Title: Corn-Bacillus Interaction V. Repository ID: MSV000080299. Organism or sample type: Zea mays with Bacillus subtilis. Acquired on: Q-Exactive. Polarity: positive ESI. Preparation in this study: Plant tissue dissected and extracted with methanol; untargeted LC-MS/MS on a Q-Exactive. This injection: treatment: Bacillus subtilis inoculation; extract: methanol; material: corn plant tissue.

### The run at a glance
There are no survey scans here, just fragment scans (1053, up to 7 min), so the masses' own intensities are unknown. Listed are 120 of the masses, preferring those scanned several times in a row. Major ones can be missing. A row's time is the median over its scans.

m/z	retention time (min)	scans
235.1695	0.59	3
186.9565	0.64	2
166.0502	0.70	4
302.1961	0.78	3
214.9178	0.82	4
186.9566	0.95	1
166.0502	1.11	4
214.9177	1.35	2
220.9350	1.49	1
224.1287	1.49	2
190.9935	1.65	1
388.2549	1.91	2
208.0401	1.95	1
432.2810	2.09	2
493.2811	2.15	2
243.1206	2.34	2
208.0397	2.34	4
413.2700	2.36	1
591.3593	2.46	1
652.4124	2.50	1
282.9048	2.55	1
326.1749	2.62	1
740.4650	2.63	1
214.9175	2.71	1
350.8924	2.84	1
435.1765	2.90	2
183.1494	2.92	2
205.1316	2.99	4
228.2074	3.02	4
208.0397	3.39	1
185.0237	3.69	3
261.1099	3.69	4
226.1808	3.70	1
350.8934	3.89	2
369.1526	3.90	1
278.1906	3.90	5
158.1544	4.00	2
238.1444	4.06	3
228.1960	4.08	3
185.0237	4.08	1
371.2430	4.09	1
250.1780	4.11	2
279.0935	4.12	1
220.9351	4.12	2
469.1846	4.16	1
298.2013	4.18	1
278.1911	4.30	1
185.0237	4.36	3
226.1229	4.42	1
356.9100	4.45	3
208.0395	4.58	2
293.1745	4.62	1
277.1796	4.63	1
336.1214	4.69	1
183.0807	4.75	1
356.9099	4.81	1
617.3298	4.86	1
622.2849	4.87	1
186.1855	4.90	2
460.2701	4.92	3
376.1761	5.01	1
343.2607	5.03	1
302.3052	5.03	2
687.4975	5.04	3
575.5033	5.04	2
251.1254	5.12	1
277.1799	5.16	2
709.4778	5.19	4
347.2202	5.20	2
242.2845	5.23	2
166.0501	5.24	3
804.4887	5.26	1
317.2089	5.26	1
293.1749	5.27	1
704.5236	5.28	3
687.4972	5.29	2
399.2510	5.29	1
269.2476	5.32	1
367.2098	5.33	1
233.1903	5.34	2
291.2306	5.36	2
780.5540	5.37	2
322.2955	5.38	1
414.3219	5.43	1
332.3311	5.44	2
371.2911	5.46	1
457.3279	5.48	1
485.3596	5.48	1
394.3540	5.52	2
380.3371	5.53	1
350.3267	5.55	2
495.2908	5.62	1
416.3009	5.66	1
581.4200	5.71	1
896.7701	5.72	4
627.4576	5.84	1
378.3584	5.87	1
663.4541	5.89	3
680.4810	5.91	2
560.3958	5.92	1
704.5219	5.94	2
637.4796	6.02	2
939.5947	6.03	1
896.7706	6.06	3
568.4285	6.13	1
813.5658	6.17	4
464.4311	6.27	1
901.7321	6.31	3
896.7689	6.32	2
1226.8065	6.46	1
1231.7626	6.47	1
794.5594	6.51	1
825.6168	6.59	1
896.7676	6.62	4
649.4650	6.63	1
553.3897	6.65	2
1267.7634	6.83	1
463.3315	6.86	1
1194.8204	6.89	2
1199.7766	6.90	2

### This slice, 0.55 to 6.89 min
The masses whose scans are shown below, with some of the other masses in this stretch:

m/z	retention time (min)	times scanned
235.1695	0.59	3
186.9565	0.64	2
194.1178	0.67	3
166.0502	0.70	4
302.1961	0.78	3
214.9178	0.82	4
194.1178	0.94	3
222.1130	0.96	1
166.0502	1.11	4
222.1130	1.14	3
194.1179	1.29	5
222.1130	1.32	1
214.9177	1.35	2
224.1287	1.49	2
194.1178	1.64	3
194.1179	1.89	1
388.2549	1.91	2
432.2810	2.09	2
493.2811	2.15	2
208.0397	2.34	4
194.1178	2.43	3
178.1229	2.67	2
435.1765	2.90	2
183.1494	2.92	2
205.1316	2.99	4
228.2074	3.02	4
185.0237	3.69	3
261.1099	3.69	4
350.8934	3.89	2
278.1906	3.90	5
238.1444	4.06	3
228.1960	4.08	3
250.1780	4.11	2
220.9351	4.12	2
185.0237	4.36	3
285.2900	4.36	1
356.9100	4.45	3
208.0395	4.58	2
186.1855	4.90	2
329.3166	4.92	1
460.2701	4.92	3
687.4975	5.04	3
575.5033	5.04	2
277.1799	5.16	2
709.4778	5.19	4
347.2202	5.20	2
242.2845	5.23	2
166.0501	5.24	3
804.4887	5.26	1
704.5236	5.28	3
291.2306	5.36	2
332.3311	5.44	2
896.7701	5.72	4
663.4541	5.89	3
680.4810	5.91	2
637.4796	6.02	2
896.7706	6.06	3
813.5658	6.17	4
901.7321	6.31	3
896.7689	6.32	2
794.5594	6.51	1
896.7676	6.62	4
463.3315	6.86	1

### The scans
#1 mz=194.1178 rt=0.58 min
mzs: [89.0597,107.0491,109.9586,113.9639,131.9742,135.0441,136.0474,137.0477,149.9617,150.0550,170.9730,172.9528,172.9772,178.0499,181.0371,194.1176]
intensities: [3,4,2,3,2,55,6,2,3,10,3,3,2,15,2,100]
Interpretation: Ion formula C11H16NO2+; adduct and structure open. Confidence 0.98.
Peaks: 194.1176 = C11H16NO2+ precursor; 150.0550 = C8H8NO2+ loss of C3H8; 135.0441 = C8H7O2+ loss of C3H9N; 107.0491 = C7H7O+ loss of C4H9NO

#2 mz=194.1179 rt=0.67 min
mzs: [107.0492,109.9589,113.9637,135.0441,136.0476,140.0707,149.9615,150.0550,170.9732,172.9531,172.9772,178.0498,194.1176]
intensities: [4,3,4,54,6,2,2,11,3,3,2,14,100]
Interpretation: Ion formula C11H16NO2+; adduct and structure open. Confidence 0.98.
Peaks: 194.1176 = C11H16NO2+ precursor; 150.0550 = C8H8NO2+ loss of C3H8; 135.0441 = C8H7O2+ loss of C3H9N; 107.0492 = C7H7O+ loss of C4H9NO

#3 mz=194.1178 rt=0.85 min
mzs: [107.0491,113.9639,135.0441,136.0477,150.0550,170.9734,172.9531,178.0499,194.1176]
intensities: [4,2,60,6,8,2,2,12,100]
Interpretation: Ion formula C11H16NO2+; adduct and structure open. Confidence 0.98.
Peaks: 194.1176 = C11H16NO2+ precursor; 150.0550 = C8H8NO2+ loss of C3H8; 135.0441 = C8H7O2+ loss of C3H9N; 107.0491 = C7H7O+ loss of C4H9NO

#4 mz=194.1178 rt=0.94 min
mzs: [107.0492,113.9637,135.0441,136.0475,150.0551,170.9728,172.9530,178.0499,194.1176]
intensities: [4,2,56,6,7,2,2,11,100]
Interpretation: Ion formula C11H16NO2+; adduct and structure open. Confidence 0.99.
Peaks: 194.1176 = C11H16NO2+ precursor; 150.0551 = C8H8NO2+ loss of C3H8; 135.0441 = C8H7O2+ loss of C3H9N; 107.0492 = C7H7O+ loss of C4H9NO
Chance of each structure for C11H16NO2 [M]+: (4-carboxyphenyl)methyl-trimethylazanium, C[N+](C)(C)Cc1ccc(C(=O)O)cc1 (0.15); C[N+](C)(C)CC(=O)c1ccc(O)cc1 (in silico) (0.07); none of these (0.78)

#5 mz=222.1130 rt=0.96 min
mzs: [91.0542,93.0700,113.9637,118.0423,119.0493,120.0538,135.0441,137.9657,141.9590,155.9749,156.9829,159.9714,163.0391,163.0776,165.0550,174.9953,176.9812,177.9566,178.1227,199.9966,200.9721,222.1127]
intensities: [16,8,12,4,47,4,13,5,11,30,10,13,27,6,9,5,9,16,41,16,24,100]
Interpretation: Ion formula C12H16NO3+; adduct and structure open. Confidence 0.96.
Peaks: 222.1127 = C12H16NO3+ precursor; 178.1227 = C11H16NO+ loss of CO2; 165.0550 = C9H9O3+ loss of C3H7N; 163.0391 = C9H7O3+ loss of C3H9N; 135.0441 = C8H7O2+ loss of C4H9NO; 119.0493 = C8H7O+ loss of C4H9NO2; 93.0700 = C7H9+ loss of C5H7NO3; 91.0542 = C7H7+ loss of C5H9NO3

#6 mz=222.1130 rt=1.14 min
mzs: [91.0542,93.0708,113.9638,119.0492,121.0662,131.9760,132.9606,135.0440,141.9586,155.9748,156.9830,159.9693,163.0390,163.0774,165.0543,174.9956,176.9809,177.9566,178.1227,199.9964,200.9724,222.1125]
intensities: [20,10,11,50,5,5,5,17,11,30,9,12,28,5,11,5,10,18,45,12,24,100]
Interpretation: Ion formula C12H16NO3+; adduct and structure open. Confidence 0.96.
Peaks: 222.1125 = C12H16NO3+ precursor; 178.1227 = C11H16NO+ loss of CO2; 165.0543 = C9H9O3+ loss of C3H7N; 163.0390 = C9H7O3+ loss of C3H9N; 135.0440 = C8H7O2+ loss of C4H9NO; 119.0492 = C8H7O+ loss of C4H9NO2; 93.0708 = C7H9+ loss of C5H7NO3; 91.0542 = C7H7+ loss of C5H9NO3

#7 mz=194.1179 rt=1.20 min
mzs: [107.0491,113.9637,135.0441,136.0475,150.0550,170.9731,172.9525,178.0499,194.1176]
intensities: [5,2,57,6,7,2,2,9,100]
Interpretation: Ion formula C11H16NO2+; adduct and structure open. Confidence 0.99.
Peaks: 194.1176 = C11H16NO2+ precursor; 150.0550 = C8H8NO2+ loss of C3H8; 135.0441 = C8H7O2+ loss of C3H9N; 107.0491 = C7H7O+ loss of C4H9NO
Chance of each structure for C11H16NO2 [M]+: (4-carboxyphenyl)methyl-trimethylazanium, C[N+](C)(C)Cc1ccc(C(=O)O)cc1 (0.15); C[N+](C)(C)CC(=O)c1ccc(O)cc1 (in silico) (0.07); none of these (0.78)

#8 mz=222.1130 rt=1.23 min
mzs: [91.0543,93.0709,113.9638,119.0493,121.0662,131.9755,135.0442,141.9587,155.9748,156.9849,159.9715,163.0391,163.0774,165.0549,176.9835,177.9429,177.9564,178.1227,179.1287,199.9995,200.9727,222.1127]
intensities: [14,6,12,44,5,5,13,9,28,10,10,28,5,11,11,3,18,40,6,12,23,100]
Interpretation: Ion formula C12H16NO3+; adduct and structure open. Confidence 0.96.
Peaks: 222.1127 = C12H16NO3+ precursor; 178.1227 = C11H16NO+ loss of CO2; 165.0549 = C9H9O3+ loss of C3H7N; 163.0391 = C9H7O3+ loss of C3H9N; 135.0442 = C8H7O2+ loss of C4H9NO; 119.0493 = C8H7O+ loss of C4H9NO2; 93.0709 = C7H9+ loss of C5H7NO3; 91.0543 = C7H7+ loss of C5H9NO3

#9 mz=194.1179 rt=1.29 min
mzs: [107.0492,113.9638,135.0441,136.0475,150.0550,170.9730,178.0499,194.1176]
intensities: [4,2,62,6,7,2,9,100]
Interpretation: Ion formula C11H16NO2+; adduct and structure open. Confidence 0.99.
Peaks: 194.1176 = C11H16NO2+ precursor; 150.0550 = C8H8NO2+ loss of C3H8; 135.0441 = C8H7O2+ loss of C3H9N; 107.0492 = C7H7O+ loss of C4H9NO
Chance of each structure for C11H16NO2 [M]+: (4-carboxyphenyl)methyl-trimethylazanium, C[N+](C)(C)Cc1ccc(C(=O)O)cc1 (0.15); C[N+](C)(C)CC(=O)c1ccc(O)cc1 (in silico) (0.07); none of these (0.78)

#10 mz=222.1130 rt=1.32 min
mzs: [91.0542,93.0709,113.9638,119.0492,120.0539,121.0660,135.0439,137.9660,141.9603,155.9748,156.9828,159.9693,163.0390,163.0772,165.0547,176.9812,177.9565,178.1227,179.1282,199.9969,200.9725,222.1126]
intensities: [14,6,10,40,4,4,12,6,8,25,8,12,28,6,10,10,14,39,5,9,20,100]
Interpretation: Ion formula C12H16NO3+; adduct and structure open. Confidence 0.96.
Peaks: 222.1126 = C12H16NO3+ precursor; 178.1227 = C11H16NO+ loss of CO2; 165.0547 = C9H9O3+ loss of C3H7N; 163.0390 = C9H7O3+ loss of C3H9N; 135.0439 = C8H7O2+ loss of C4H9NO; 119.0492 = C8H7O+ loss of C4H9NO2; 93.0709 = C7H9+ loss of C5H7NO3; 91.0542 = C7H7+ loss of C5H9NO3

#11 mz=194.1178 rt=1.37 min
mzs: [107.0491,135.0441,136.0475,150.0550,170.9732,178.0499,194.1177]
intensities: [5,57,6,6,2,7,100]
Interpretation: Ion formula C11H16NO2+; adduct and structure open. Confidence 0.99.
Peaks: 194.1177 = C11H16NO2+ precursor; 150.0550 = C8H8NO2+ loss of C3H8; 135.0441 = C8H7O2+ loss of C3H9N; 107.0491 = C7H7O+ loss of C4H9NO
Chance of each structure for C11H16NO2 [M]+: (4-carboxyphenyl)methyl-trimethylazanium, C[N+](C)(C)Cc1ccc(C(=O)O)cc1 (0.15); C[N+](C)(C)CC(=O)c1ccc(O)cc1 (in silico) (0.07); none of these (0.78)

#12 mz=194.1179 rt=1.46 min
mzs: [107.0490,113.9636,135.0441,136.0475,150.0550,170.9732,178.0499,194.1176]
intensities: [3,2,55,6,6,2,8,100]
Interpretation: Ion formula C11H16NO2+; adduct and structure open. Confidence 0.99.
Peaks: 194.1176 = C11H16NO2+ precursor; 150.0550 = C8H8NO2+ loss of C3H8; 135.0441 = C8H7O2+ loss of C3H9N; 107.0490 = C7H7O+ loss of C4H9NO
Chance of each structure for C11H16NO2 [M]+: (4-carboxyphenyl)methyl-trimethylazanium, C[N+](C)(C)Cc1ccc(C(=O)O)cc1 (0.15); C[N+](C)(C)CC(=O)c1ccc(O)cc1 (in silico) (0.07); none of these (0.78)

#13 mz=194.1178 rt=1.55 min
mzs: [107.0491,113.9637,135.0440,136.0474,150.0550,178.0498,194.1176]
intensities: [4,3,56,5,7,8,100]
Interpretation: Ion formula C11H16NO2+; adduct and structure open. Confidence 0.99.
Peaks: 194.1176 = C11H16NO2+ precursor; 150.0550 = C8H8NO2+ loss of C3H8; 135.0440 = C8H7O2+ loss of C3H9N; 107.0491 = C7H7O+ loss of C4H9NO
Chance of each structure for C11H16NO2 [M]+: (4-carboxyphenyl)methyl-trimethylazanium, C[N+](C)(C)Cc1ccc(C(=O)O)cc1 (0.15); C[N+](C)(C)CC(=O)c1ccc(O)cc1 (in silico) (0.07); none of these (0.78)

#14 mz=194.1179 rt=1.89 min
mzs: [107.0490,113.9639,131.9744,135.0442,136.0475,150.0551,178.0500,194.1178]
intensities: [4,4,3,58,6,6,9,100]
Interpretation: Ion formula C11H16NO2+; adduct and structure open. Confidence 0.99.
Peaks: 194.1178 = C11H16NO2+ precursor; 150.0551 = C8H8NO2+ loss of C3H8; 135.0442 = C8H7O2+ loss of C3H9N; 107.0490 = C7H7O+ loss of C4H9NO

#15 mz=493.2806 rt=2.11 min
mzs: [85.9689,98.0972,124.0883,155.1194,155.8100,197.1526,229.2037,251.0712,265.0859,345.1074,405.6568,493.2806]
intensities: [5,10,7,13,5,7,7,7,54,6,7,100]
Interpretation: Ion formula C28H37N4O4+; adduct and structure open. May be an in-source fragment. Confidence 0.94.
Peaks: 493.2806 = C28H37N4O4+ precursor; 265.0859 = C17H13O3+; 251.0712 = C16H11O3+; 98.0972 = C6H12N+

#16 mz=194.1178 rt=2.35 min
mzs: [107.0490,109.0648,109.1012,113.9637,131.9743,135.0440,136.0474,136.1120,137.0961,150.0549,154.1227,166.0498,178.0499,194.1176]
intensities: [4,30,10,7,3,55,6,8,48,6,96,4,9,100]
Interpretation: Ion formula C11H16NO2+; adduct and structure open. Confidence 0.99.
Peaks: 194.1176 = C11H16NO2+ precursor; 150.0549 = C8H8NO2+ loss of C3H8; 137.0961 = C9H13O+ loss of C2H3NO; 136.1120 = C9H14N+ loss of C2H2O2; 135.0440 = C8H7O2+ loss of C3H9N; 109.1012 = C8H13+ loss of C3H3NO2; 109.0648 = C7H9O+ loss of C4H7NO; 107.0490 = C7H7O+ loss of C4H9NO

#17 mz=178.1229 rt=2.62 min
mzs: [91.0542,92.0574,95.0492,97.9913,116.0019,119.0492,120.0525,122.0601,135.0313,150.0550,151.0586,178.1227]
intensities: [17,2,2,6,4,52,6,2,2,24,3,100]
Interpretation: Ion formula C11H16NO+; adduct and structure open. Confidence 0.96.
Peaks: 178.1227 = C11H16NO+ precursor; 122.0601 = C7H8NO+ loss of C4H8; 119.0492 = C8H7O+ loss of C3H9N; 91.0542 = C7H7+ loss of C4H9NO

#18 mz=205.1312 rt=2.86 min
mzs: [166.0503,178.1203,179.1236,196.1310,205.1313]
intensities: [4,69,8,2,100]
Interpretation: Ion formula C10H18N2NaO+; adduct and structure open. Confidence 0.94.
Peaks: 205.1313 = C10H18N2NaO+ precursor; 178.1203 = C9H17NNaO+ loss of HCN

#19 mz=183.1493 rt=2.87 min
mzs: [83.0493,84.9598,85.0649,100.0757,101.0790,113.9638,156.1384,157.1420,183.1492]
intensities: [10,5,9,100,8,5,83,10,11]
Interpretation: Likely formula C10H18N2O ([M+H]+, ion C10H19N2O+). Confidence 0.98.
Peaks: 183.1492 = C10H19N2O+ precursor; 156.1384 = C9H18NO+ loss of HCN; 100.0757 = C5H10NO+ loss of C5H9N; 85.0649 = C5H9O+ loss of C5H10N2; 83.0493 = C5H7O+ loss of C5H12N2

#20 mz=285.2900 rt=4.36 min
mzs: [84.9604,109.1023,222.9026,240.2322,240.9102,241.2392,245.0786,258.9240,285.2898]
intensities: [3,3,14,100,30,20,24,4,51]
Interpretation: [M+H]+ of C17H36N2O; a weak lead is N-[3-(Dimethylamino)propyl]dodecanamide, CCCCCCCCCCCC(=O)NCCCN(C)C or something close to it. Confidence 0.55.
Peaks: 285.2898 = C17H37N2O+ precursor; 240.2322 = C15H30NO+ loss of C2H7N

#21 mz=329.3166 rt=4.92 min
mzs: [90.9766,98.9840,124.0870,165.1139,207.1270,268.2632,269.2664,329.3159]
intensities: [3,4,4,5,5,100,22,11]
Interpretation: Likely N,N-dimethyl-3-(tetradecanoylamino)propan-1-amine oxide, CCCCCCCCCCCCCC(=O)NCCC[N+](C)(C)[O-] or a close isomer (C19H40N2O2, [M+H]+). Confidence 0.71.
Peaks: 329.3159 = C19H41N2O2+ precursor; 268.2632 = C17H34NO+ loss of C2H7NO

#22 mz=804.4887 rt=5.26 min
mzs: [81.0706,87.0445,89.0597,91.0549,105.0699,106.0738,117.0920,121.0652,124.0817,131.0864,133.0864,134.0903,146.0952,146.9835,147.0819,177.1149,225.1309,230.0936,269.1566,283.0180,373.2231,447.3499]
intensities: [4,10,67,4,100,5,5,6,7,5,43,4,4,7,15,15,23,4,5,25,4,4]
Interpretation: Ion formula probably C44H70NO12+. Confidence 0.76.
Peaks: 283.0180 = C7H9NO11+•; 131.0864 = C10H11+; 121.0652 = C8H9O+; 117.0920 = C6H13O2+; 105.0699 = C8H9+; 91.0549 = C7H7+; 87.0445 = C4H7O2+; 81.0706 = C6H9+

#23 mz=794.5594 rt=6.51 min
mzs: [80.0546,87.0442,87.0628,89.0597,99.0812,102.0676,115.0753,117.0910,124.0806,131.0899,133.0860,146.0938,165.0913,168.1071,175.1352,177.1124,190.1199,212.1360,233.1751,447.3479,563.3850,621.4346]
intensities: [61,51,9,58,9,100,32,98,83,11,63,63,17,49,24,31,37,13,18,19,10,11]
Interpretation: Unassigned.

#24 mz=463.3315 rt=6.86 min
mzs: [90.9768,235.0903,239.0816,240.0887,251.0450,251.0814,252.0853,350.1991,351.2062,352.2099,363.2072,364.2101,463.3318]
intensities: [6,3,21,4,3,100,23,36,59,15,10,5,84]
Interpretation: [M+H]+ of C30H42N2O2; a weak lead is 1,4-bis(octylamino)anthracene-9,10-dione, CCCCCCCCNc1ccc(NCCCCCCCC)c2c1C(=O)c1ccccc1C2=O or something close to it. Confidence 0.53. Likely class: Anthracenes.
Peaks: 463.3318 = C30H43N2O2+ precursor; 363.2072 = C23H27N2O2+ loss of C7H16; 351.2062 = C22H27N2O2+ loss of C8H16; 350.1991 = C22H26N2O2+•; 251.0814 = C15H11N2O2+; 239.0816 = C14H11N2O2+
Chance of each structure for C30H42N2O2 [M+H]+: 1,4-bis(octylamino)anthracene-9,10-dione, CCCCCCCCNc1ccc(NCCCCCCCC)c2c1C(=O)c1ccccc1C2=O (0.26); 1,4-bis(2-ethylhexylamino)anthracene-9,10-dione, CCCCC(CC)CNc1ccc(NCC(CC)CCCC)c2c1C(=O)c1ccccc1C2=O (0.26); none of these (0.48)

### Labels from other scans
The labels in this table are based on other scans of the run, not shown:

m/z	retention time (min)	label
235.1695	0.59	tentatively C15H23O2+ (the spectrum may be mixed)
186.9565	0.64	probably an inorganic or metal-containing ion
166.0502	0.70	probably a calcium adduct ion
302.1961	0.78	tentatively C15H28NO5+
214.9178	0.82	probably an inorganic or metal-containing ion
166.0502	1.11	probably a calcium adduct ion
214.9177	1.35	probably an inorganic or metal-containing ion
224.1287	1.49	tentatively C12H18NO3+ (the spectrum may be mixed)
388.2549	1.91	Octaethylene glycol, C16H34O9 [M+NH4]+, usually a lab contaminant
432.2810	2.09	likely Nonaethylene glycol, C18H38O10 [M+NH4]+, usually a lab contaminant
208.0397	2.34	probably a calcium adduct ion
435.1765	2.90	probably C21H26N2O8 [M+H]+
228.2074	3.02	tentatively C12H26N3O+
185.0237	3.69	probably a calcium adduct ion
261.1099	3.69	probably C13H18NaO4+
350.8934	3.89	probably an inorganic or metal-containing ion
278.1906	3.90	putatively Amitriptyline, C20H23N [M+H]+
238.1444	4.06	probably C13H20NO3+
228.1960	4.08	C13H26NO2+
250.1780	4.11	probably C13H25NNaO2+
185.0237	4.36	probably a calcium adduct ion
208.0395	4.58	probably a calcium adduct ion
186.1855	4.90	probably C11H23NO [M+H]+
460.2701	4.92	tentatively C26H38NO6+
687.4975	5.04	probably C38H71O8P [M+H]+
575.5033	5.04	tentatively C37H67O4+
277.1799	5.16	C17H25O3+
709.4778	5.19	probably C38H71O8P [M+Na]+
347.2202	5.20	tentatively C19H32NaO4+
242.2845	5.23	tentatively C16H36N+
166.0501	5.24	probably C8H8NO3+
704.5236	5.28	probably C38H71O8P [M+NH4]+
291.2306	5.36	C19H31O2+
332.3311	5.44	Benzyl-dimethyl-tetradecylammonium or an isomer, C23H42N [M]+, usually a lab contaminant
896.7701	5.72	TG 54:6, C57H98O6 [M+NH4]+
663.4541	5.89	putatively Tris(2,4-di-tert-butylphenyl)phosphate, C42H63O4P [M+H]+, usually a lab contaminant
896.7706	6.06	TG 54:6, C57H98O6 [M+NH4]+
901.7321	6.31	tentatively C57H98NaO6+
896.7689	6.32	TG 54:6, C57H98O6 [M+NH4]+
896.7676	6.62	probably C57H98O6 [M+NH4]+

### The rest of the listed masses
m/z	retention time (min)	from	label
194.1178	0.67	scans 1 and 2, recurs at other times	C11H16NO2+ (perhaps background, or a peak's tail)
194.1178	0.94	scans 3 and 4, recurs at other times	C11H16NO2+ (perhaps background, or a peak's tail)
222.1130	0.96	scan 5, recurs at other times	C12H16NO3+ (perhaps background, or a peak's tail)
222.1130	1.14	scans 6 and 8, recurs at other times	C12H16NO3+ (perhaps background, or a peak's tail)
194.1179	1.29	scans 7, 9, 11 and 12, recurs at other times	C11H16NO2+ (perhaps background, or a peak's tail)
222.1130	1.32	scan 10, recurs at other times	C12H16NO3+ (perhaps background, or a peak's tail)
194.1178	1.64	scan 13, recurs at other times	C11H16NO2+ (perhaps background, or a peak's tail)
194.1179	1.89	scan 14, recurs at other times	C11H16NO2+ (perhaps background, or a peak's tail)
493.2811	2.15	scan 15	probably C28H37N4O4+
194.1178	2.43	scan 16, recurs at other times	C11H16NO2+ (perhaps background, or a peak's tail)
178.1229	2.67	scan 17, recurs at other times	C11H16NO+ (perhaps background, or a peak's tail)
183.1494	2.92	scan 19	probably C10H18N2O [M+H]+
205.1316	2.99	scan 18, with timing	probably [M+Na]+ of the molecule that gives 183.1494 (C10H18N2O)
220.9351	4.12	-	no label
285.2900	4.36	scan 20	tentatively N-[3-(Dimethylamino)propyl]dodecanamide or an isomer, C17H36N2O [M+H]+, usually a lab contaminant
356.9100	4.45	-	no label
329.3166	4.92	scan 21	likely N,N-dimethyl-3-(tetradecanoylamino)propan-1-amine oxide or an isomer, C19H40N2O2 [M+H]+, usually a lab contaminant
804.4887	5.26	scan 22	tentatively C44H70NO12+
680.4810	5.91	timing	probably [M+NH4]+ of the molecule that gives 663.4541 (putatively Tris(2,4-di-tert-butylphenyl)phosphate), usually a lab contaminant
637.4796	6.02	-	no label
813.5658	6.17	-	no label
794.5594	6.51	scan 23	no label
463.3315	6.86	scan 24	tentatively 1,4-bis(octylamino)anthracene-9,10-dione or an isomer, C30H42N2O2 [M+H]+, usually a lab contaminant

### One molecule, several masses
- At 2.92 min, 2 masses probably come from one molecule, C10H18N2O: 183.1494 [M+H]+ and 205.1316 [M+Na]+.
- At 5.89 min, 2 masses probably come from one molecule, putatively Tris(2,4-di-tert-butylphenyl)phosphate (C42H63O4P), usually a lab contaminant: 663.4541 [M+H]+ and 680.4810 [M+NH4]+.